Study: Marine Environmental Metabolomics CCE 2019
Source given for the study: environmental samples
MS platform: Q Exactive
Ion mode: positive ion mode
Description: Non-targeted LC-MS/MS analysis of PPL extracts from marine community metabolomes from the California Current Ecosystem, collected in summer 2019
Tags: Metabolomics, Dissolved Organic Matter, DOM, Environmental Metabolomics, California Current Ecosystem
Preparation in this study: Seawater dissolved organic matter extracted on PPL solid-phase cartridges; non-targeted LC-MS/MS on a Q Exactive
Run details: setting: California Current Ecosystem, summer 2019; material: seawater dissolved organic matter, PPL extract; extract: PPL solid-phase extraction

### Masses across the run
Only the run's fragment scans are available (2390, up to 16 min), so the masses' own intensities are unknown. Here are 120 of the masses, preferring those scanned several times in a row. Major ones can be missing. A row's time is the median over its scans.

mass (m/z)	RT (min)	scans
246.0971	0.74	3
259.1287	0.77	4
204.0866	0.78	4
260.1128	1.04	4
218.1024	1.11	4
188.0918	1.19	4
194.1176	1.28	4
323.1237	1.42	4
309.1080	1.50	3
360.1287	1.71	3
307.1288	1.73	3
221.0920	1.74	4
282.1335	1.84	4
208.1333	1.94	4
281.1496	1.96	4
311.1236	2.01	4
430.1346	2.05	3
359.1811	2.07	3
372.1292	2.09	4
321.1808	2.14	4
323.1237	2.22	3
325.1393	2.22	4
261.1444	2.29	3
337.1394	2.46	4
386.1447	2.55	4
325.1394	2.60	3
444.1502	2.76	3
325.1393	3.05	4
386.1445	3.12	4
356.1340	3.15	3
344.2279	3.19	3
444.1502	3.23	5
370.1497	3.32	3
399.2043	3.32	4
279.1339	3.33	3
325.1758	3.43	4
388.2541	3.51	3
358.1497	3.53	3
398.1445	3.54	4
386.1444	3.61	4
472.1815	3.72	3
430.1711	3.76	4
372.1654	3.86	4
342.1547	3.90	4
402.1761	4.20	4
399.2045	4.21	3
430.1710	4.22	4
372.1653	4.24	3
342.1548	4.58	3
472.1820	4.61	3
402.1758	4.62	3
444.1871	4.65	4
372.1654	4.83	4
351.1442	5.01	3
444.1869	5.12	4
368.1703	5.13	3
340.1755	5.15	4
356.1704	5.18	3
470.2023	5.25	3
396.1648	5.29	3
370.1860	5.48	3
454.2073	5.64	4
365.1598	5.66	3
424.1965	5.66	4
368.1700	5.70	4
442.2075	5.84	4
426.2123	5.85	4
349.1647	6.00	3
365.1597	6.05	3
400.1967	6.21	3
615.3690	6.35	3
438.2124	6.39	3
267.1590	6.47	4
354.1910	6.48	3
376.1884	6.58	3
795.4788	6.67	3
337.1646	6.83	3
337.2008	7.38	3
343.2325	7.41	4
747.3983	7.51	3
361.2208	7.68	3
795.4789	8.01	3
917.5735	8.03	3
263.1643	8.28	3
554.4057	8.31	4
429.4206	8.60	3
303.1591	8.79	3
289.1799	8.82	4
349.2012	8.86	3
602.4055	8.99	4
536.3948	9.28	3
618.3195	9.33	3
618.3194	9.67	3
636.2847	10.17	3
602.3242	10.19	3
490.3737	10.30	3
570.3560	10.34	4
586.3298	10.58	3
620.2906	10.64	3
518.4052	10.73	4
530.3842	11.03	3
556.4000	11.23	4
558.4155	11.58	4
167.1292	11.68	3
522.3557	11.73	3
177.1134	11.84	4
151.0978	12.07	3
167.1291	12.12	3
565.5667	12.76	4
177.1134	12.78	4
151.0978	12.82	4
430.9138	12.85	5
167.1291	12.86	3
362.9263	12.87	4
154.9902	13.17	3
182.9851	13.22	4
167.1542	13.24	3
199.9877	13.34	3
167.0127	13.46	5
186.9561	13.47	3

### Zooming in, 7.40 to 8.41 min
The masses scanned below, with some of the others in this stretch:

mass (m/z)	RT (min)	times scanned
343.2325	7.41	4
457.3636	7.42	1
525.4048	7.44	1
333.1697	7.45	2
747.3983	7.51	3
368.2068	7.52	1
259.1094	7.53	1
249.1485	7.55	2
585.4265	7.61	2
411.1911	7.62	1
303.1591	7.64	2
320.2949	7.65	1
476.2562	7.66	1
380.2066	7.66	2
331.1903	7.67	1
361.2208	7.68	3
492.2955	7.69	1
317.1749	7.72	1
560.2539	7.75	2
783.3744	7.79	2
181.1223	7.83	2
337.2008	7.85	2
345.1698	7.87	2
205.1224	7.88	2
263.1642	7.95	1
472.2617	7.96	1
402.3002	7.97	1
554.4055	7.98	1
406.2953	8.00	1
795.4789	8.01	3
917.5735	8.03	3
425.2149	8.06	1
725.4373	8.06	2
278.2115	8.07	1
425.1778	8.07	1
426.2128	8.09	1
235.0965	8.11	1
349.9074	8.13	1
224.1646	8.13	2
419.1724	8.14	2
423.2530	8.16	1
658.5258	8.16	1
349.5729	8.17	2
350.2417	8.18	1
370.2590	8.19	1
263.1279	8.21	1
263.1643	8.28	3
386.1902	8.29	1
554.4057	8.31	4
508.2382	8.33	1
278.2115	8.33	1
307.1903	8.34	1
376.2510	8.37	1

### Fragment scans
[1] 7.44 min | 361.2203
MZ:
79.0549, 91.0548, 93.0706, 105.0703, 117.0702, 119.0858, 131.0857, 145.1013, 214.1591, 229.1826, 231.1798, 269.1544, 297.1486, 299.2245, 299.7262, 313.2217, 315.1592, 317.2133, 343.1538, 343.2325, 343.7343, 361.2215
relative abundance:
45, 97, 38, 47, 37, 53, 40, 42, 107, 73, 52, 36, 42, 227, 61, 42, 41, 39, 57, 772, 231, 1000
Fragments with one fitting formula: 131.0857 C10H11+, 119.0858 C9H11+, 105.0703 C8H9+, 91.0548 C7H7+, 79.0549 C6H7+. Formula: undetermined. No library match.

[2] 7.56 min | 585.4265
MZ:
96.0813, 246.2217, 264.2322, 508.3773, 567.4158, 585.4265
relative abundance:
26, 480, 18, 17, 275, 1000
The ion is C35H57N2O5+. (p = 0.99).
Peak formulas, by exact mass:
- 585.4265 C35H57N2O5+ precursor
- 567.4158 C35H55N2O4+ (H2O lost)
- 246.2217 C17H28N+
- 96.0813 C6H10N+

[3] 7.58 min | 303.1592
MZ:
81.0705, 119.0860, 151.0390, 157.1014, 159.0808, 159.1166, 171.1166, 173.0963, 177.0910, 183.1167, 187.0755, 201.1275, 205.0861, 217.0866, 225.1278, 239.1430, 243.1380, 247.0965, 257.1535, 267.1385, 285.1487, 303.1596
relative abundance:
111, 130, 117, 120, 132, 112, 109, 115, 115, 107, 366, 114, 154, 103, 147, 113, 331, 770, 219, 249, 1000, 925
The ion is C18H23O4+. (p = 1.00).
Peak formulas, by exact mass:
- 303.1596 C18H23O4+ precursor
- 285.1487 C18H21O3+ (H2O lost)
- 267.1385 C18H19O2+ (2 H2O lost)
- 257.1535 C17H21O2+ (CH2O2 lost)
- 247.0965 C14H15O4+ (C4H8 lost)
- 243.1380 C16H19O2+ (C2H4O2 lost)
- 239.1430 C17H19O+ (CH2O2 + H2O lost)
- 225.1278 C16H17O+ (C2H6O3 lost)
- 217.0866 C13H13O3+ (C5H10O lost)
- 205.0861 C12H13O3+ (C6H10O lost)
- 201.1275 C14H17O+
- 187.0755 C12H11O2+
- 183.1167 C14H15+
- 177.0910 C11H13O2+
- 173.0963 C12H13O+
- 171.1166 C13H15+
- 159.1166 C12H15+
- 159.0808 C11H11O+
- 157.1014 C12H13+
- 151.0390 C8H7O3+
- 119.0860 C9H11+
- 81.0705 C6H9+

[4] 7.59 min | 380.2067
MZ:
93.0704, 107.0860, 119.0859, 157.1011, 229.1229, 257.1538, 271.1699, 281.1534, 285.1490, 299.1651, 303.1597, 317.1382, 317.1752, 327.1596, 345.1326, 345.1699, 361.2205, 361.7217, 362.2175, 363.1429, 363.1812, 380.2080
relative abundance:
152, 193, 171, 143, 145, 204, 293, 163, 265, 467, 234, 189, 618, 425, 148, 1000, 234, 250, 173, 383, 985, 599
Likely formula C20H26O6 ([M+NH4]+, ion C20H30NO6+). (p = 0.96).
Peak formulas, by exact mass:
- 380.2080 C20H30NO6+ precursor
- 363.1812 C20H27O6+ (NH3 lost)
- 345.1699 C20H25O5+ (H2O + NH3 lost)
- 327.1596 C20H23O4+ (2 H2O + NH3 lost)
- 317.1752 C19H25O4+ (CH5NO2 lost)
- 303.1597 C18H23O4+ (C2H7NO2 lost)
- 299.1651 C19H23O3+
- 285.1490 C18H21O3+
- 271.1699 C18H23O2+
- 257.1538 C17H21O2+
- 229.1229 C15H17O2+
- 157.1011 C12H13+
- 119.0859 C9H11+
- 107.0860 C8H11+
- 93.0704 C7H9+

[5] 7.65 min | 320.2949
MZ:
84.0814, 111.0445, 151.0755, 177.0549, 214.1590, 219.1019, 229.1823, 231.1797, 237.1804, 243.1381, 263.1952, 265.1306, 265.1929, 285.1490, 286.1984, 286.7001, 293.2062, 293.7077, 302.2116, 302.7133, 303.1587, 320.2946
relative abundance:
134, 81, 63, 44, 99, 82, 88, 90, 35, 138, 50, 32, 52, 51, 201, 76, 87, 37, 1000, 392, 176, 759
Fragments with one fitting formula: 111.0445 C6H7O2+, 84.0814 C5H10N+. Formula: undetermined. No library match.

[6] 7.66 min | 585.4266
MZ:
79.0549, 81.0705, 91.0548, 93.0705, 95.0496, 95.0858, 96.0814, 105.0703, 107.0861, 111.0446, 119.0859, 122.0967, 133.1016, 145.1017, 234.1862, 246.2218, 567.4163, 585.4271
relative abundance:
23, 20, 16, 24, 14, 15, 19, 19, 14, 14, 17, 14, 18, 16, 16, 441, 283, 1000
The ion is C35H57N2O5+. (p = 0.99).
Peak formulas, by exact mass:
- 585.4271 C35H57N2O5+ precursor
- 567.4163 C35H55N2O4+ (H2O lost)
- 246.2218 C17H28N+
- 105.0703 C8H9+
- 96.0814 C6H10N+
- 93.0705 C7H9+
- 81.0705 C6H9+
- 79.0549 C6H7+

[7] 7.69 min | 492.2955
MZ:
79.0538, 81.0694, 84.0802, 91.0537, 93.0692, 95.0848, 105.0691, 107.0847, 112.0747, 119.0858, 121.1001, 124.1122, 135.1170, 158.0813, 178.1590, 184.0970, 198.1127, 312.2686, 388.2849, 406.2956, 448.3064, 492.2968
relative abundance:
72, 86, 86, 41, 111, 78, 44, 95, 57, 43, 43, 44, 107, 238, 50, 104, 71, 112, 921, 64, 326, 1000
The ion is C27H42NO7+. (p = 0.97).
Peak formulas, by exact mass:
- 492.2968 C27H42NO7+ precursor
- 448.3064 C26H42NO5+ (CO2 lost)
- 406.2956 C24H40NO4+ (C3H2O3 lost)
- 388.2849 C24H38NO3+
- 198.1127 C10H16NO3+
- 184.0970 C9H14NO3+
- 178.1590 C12H20N+
- 158.0813 C7H12NO3+
- 135.1170 C10H15+
- 124.1122 C8H14N+
- 119.0858 C9H11+
- 93.0692 C7H9+
- 91.0537 C7H7+
- 84.0802 C5H10N+
- 81.0694 C6H9+
- 79.0538 C6H7+

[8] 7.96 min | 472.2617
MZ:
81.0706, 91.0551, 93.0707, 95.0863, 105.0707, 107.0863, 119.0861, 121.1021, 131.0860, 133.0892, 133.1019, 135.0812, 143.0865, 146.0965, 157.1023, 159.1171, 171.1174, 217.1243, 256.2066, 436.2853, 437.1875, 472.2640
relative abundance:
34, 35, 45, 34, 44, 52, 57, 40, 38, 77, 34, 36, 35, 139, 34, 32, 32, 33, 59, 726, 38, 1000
Fragments with one fitting formula: 146.0965 C10H12N+, 135.0812 C9H11O+, 131.0860 C10H11+, 119.0861 C9H11+, 107.0863 C8H11+, 105.0707 C8H9+. Formula: undetermined. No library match.

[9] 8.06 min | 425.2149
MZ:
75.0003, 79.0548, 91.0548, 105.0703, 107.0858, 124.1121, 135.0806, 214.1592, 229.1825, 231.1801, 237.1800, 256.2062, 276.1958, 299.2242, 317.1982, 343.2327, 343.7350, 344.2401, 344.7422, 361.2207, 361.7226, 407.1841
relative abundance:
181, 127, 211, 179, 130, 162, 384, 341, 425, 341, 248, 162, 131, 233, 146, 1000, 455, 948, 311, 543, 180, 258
Fragments with one fitting formula: 135.0806 C9H11O+, 124.1121 C8H14N+, 107.0858 C8H11+, 105.0703 C8H9+, 91.0548 C7H7+, 79.0548 C6H7+. Possible markers: 91.0548 (benzyl or tropylium). Formula: undetermined. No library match.

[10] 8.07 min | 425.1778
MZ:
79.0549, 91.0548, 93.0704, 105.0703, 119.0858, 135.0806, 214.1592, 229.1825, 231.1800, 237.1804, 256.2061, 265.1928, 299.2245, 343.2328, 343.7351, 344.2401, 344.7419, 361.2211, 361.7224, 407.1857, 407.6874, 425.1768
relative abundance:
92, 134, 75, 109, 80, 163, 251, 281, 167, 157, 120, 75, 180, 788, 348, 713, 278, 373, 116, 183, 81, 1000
Fragments with one fitting formula: 135.0806 C9H11O+, 119.0858 C9H11+, 105.0703 C8H9+, 93.0704 C7H9+, 91.0548 C7H7+, 79.0549 C6H7+. Possible markers: 91.0548 (benzyl or tropylium). Formula: undetermined. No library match.

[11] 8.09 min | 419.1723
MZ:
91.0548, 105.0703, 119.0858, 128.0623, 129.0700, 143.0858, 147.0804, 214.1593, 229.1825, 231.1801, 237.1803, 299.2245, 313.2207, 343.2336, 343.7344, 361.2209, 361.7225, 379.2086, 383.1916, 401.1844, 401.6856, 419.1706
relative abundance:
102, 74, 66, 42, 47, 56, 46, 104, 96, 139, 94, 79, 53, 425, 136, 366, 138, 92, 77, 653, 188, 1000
Fragments with one fitting formula: 143.0858 C11H11+, 129.0700 C10H9+, 119.0858 C9H11+, 105.0703 C8H9+, 91.0548 C7H7+. Possible markers: 91.0548 (benzyl or tropylium). Formula: undetermined. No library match.

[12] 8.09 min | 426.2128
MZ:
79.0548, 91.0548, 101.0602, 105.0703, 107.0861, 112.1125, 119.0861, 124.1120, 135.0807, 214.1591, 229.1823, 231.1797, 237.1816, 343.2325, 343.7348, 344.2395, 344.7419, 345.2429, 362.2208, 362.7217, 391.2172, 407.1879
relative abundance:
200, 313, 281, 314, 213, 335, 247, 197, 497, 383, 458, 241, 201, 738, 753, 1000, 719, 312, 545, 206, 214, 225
The ion is C21H32NO8+. A better scan would help confirm this.

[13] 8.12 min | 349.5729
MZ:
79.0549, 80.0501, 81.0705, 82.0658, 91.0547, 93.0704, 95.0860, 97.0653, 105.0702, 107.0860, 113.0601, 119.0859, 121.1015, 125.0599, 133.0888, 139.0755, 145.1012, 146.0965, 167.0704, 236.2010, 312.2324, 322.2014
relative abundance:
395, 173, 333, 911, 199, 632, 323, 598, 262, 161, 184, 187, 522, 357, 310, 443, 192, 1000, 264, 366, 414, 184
Fragments with one fitting formula: 146.0965 C10H12N+, 125.0599 C7H9O2+, 121.1015 C9H13+, 119.0859 C9H11+, 113.0601 C6H9O2+, 107.0860 C8H11+, 105.0702 C8H9+, 97.0653 C6H9O+, 95.0860 C7H11+, 93.0704 C7H9+, 91.0547 C7H7+, 82.0658 C5H8N+, 81.0705 C6H9+, 80.0501 C5H6N+, 79.0549 C6H7+. Possible markers: 91.0547 (benzyl or tropylium). Formula: undetermined. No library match.

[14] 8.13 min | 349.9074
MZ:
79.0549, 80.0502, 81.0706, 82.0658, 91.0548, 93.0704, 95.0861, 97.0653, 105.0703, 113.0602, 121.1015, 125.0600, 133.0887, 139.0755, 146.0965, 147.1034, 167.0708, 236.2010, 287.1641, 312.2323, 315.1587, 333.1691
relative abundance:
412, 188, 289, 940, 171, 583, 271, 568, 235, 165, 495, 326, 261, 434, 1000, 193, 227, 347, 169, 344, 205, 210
Fragments with one fitting formula: 146.0965 C10H12N+, 125.0600 C7H9O2+, 121.1015 C9H13+, 113.0602 C6H9O2+, 105.0703 C8H9+, 97.0653 C6H9O+, 95.0861 C7H11+, 93.0704 C7H9+, 91.0548 C7H7+, 82.0658 C5H8N+, 81.0706 C6H9+, 80.0502 C5H6N+, 79.0549 C6H7+. Possible markers: 91.0548 (benzyl or tropylium). Formula: undetermined. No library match.

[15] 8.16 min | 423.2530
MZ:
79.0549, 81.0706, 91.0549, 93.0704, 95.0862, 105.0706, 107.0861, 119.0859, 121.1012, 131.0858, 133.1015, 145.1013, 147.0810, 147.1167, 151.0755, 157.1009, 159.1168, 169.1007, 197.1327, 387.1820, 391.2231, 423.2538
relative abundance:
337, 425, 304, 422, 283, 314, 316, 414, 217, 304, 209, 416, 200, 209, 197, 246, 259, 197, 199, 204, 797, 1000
The ion is C27H35O4+. (p = 0.97).
Peak formulas, by exact mass:
- 423.2538 C27H35O4+ precursor
- 197.1327 C15H17+
- 159.1168 C12H15+
- 157.1009 C12H13+
- 151.0755 C9H11O2+
- 147.1167 C11H15+
- 147.0810 C10H11O+
- 131.0858 C10H11+
- 121.1012 C9H13+
- 119.0859 C9H11+
- 107.0861 C8H11+
- 105.0706 C8H9+
- 95.0862 C7H11+
- 93.0704 C7H9+
- 91.0549 C7H7+
- 81.0706 C6H9+
- 79.0549 C6H7+

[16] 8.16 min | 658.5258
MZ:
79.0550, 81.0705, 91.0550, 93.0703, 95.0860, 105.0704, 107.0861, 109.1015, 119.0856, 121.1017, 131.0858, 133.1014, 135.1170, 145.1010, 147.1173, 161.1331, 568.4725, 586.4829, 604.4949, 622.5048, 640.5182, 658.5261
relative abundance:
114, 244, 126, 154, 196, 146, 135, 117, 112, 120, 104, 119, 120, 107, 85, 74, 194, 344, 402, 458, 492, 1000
The ion is C37H72NO8+. (p = 0.94).
Peak formulas, by exact mass:
- 658.5261 C37H72NO8+ precursor
- 640.5182 C37H70NO7+ (H2O lost)
- 622.5048 C37H68NO6+ (2 H2O lost)
- 604.4949 C37H66NO5+ (3 H2O lost)
- 161.1331 C12H17+
- 147.1173 C11H15+
- 135.1170 C10H15+
- 131.0858 C10H11+
- 121.1017 C9H13+
- 119.0856 C9H11+
- 109.1015 C8H13+
- 107.0861 C8H11+
- 105.0704 C8H9+
- 95.0860 C7H11+
- 93.0703 C7H9+
- 91.0550 C7H7+
- 81.0705 C6H9+
- 79.0550 C6H7+

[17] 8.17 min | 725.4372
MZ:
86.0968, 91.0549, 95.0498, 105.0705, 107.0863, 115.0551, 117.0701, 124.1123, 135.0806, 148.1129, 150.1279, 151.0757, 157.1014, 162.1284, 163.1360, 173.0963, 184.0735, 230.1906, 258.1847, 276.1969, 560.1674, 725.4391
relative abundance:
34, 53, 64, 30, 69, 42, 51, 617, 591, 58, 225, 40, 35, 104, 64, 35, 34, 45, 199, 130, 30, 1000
Fragments with one fitting formula: 173.0963 C12H13O+, 162.1284 C11H16N+, 157.1014 C12H13+, 150.1279 C10H16N+, 148.1129 C10H14N+, 135.0806 C9H11O+, 124.1123 C8H14N+, 117.0701 C9H9+, 115.0551 C9H7+, 107.0863 C8H11+, 95.0498 C6H7O+, 91.0549 C7H7+, 86.0968 C5H12N+. Formula candidates: C41H61N2O9+ 0.35. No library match.

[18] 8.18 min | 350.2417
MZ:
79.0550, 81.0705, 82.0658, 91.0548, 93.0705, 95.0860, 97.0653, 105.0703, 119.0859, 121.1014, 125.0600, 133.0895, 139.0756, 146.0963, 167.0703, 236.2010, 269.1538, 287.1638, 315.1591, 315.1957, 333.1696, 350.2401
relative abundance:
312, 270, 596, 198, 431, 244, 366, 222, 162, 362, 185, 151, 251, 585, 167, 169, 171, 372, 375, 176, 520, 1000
Fragments with one fitting formula: 125.0600 C7H9O2+, 121.1014 C9H13+, 119.0859 C9H11+, 105.0703 C8H9+, 97.0653 C6H9O+, 95.0860 C7H11+, 93.0705 C7H9+, 91.0548 C7H7+, 82.0658 C5H8N+, 81.0705 C6H9+, 79.0550 C6H7+. Possible markers: 91.0548 (benzyl or tropylium). Formula: undetermined. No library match.

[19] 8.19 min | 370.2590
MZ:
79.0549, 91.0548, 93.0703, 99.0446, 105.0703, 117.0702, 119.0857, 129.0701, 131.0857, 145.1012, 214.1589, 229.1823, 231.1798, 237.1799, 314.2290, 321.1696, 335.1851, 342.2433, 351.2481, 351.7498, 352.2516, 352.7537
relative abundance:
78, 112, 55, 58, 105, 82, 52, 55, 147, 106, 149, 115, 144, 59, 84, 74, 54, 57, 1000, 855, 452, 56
Tentative composition C20H36NO5+.

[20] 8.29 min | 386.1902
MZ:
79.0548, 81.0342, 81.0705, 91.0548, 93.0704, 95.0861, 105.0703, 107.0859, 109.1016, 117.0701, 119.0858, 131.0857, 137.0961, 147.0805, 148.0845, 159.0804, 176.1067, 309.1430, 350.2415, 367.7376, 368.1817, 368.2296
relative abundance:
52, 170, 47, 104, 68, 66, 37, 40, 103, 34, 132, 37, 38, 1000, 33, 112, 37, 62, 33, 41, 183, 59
Mass differences fit H2O to 368.1817. Fragments with one fitting formula: 147.0805 C10H11O+, 119.0858 C9H11+, 109.1016 C8H13+, 95.0861 C7H11+, 93.0704 C7H9+, 91.0548 C7H7+, 81.0342 C5H5O+, 79.0548 C6H7+. Formula: undetermined. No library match.

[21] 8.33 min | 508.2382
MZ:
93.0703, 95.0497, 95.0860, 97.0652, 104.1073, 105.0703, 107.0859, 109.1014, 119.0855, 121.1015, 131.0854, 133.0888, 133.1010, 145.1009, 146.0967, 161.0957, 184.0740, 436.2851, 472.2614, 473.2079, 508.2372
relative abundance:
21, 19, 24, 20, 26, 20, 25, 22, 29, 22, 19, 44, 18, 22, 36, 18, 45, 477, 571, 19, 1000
Fragments with one fitting formula: 146.0967 C10H12N+, 119.0855 C9H11+. Formula: undetermined. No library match.

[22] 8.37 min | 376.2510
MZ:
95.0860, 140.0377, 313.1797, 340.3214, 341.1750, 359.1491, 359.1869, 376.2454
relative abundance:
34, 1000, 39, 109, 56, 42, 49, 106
[M+H]+ of C19H37NO4S; probably 2-[[(Z)-hexadec-9-enoyl]-methylamino]ethanesulfonic acid, CCCCCCC=CCCCCCCCC(=O)N(C)CCS(=O)(=O)O or a near isomer. (p = 0.71).
Peak formulas, by exact mass:
- 140.0377 C3H10NO3S+

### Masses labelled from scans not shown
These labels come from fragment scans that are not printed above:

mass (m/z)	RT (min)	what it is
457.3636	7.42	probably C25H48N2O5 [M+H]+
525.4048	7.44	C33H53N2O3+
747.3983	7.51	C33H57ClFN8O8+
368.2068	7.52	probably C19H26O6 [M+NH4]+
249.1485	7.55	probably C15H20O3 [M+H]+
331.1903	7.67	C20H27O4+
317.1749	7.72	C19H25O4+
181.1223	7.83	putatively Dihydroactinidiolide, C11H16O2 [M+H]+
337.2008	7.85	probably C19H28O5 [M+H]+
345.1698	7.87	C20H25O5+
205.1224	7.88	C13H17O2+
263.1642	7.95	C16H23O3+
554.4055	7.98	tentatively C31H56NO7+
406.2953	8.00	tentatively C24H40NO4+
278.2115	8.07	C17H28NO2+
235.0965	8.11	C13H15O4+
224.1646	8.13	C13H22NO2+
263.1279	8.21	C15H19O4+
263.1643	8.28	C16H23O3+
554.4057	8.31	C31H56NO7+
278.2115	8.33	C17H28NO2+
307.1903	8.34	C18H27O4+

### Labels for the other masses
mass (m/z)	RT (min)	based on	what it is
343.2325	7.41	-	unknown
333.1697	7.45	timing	probably [M+H-H2O]+ of the molecule that gives 368.2068 (C19H26O6)
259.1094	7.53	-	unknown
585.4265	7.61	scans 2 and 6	C35H57N2O5+
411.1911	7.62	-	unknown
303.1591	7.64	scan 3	C18H23O4+
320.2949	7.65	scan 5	unknown
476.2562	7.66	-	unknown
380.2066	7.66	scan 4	probably C20H26O6 [M+NH4]+
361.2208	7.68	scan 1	unknown
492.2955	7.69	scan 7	C27H42NO7+
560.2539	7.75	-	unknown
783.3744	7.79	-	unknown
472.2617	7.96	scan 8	unknown
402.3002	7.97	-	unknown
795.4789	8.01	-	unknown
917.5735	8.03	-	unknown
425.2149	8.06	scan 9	unknown
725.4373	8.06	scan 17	unknown
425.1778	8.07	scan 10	unknown
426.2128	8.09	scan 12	probably C21H32NO8+
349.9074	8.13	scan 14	unknown
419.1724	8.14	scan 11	unknown
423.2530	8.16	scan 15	C27H35O4+
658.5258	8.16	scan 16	C37H72NO8+
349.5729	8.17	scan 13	unknown
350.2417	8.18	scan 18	unknown
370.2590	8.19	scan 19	tentatively C20H36NO5+
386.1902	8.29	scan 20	unknown
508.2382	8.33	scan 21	unknown
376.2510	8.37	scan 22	likely 2-[[(Z)-hexadec-9-enoyl]-methylamino]ethanesulfonic acid or an isomer, C19H37NO4S [M+H]+, usually a lab contaminant

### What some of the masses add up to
- At 7.52 min, 2 masses probably come from one molecule, C19H26O6: 368.2068 [M+NH4]+ and 333.1697 [M+H-H2O]+.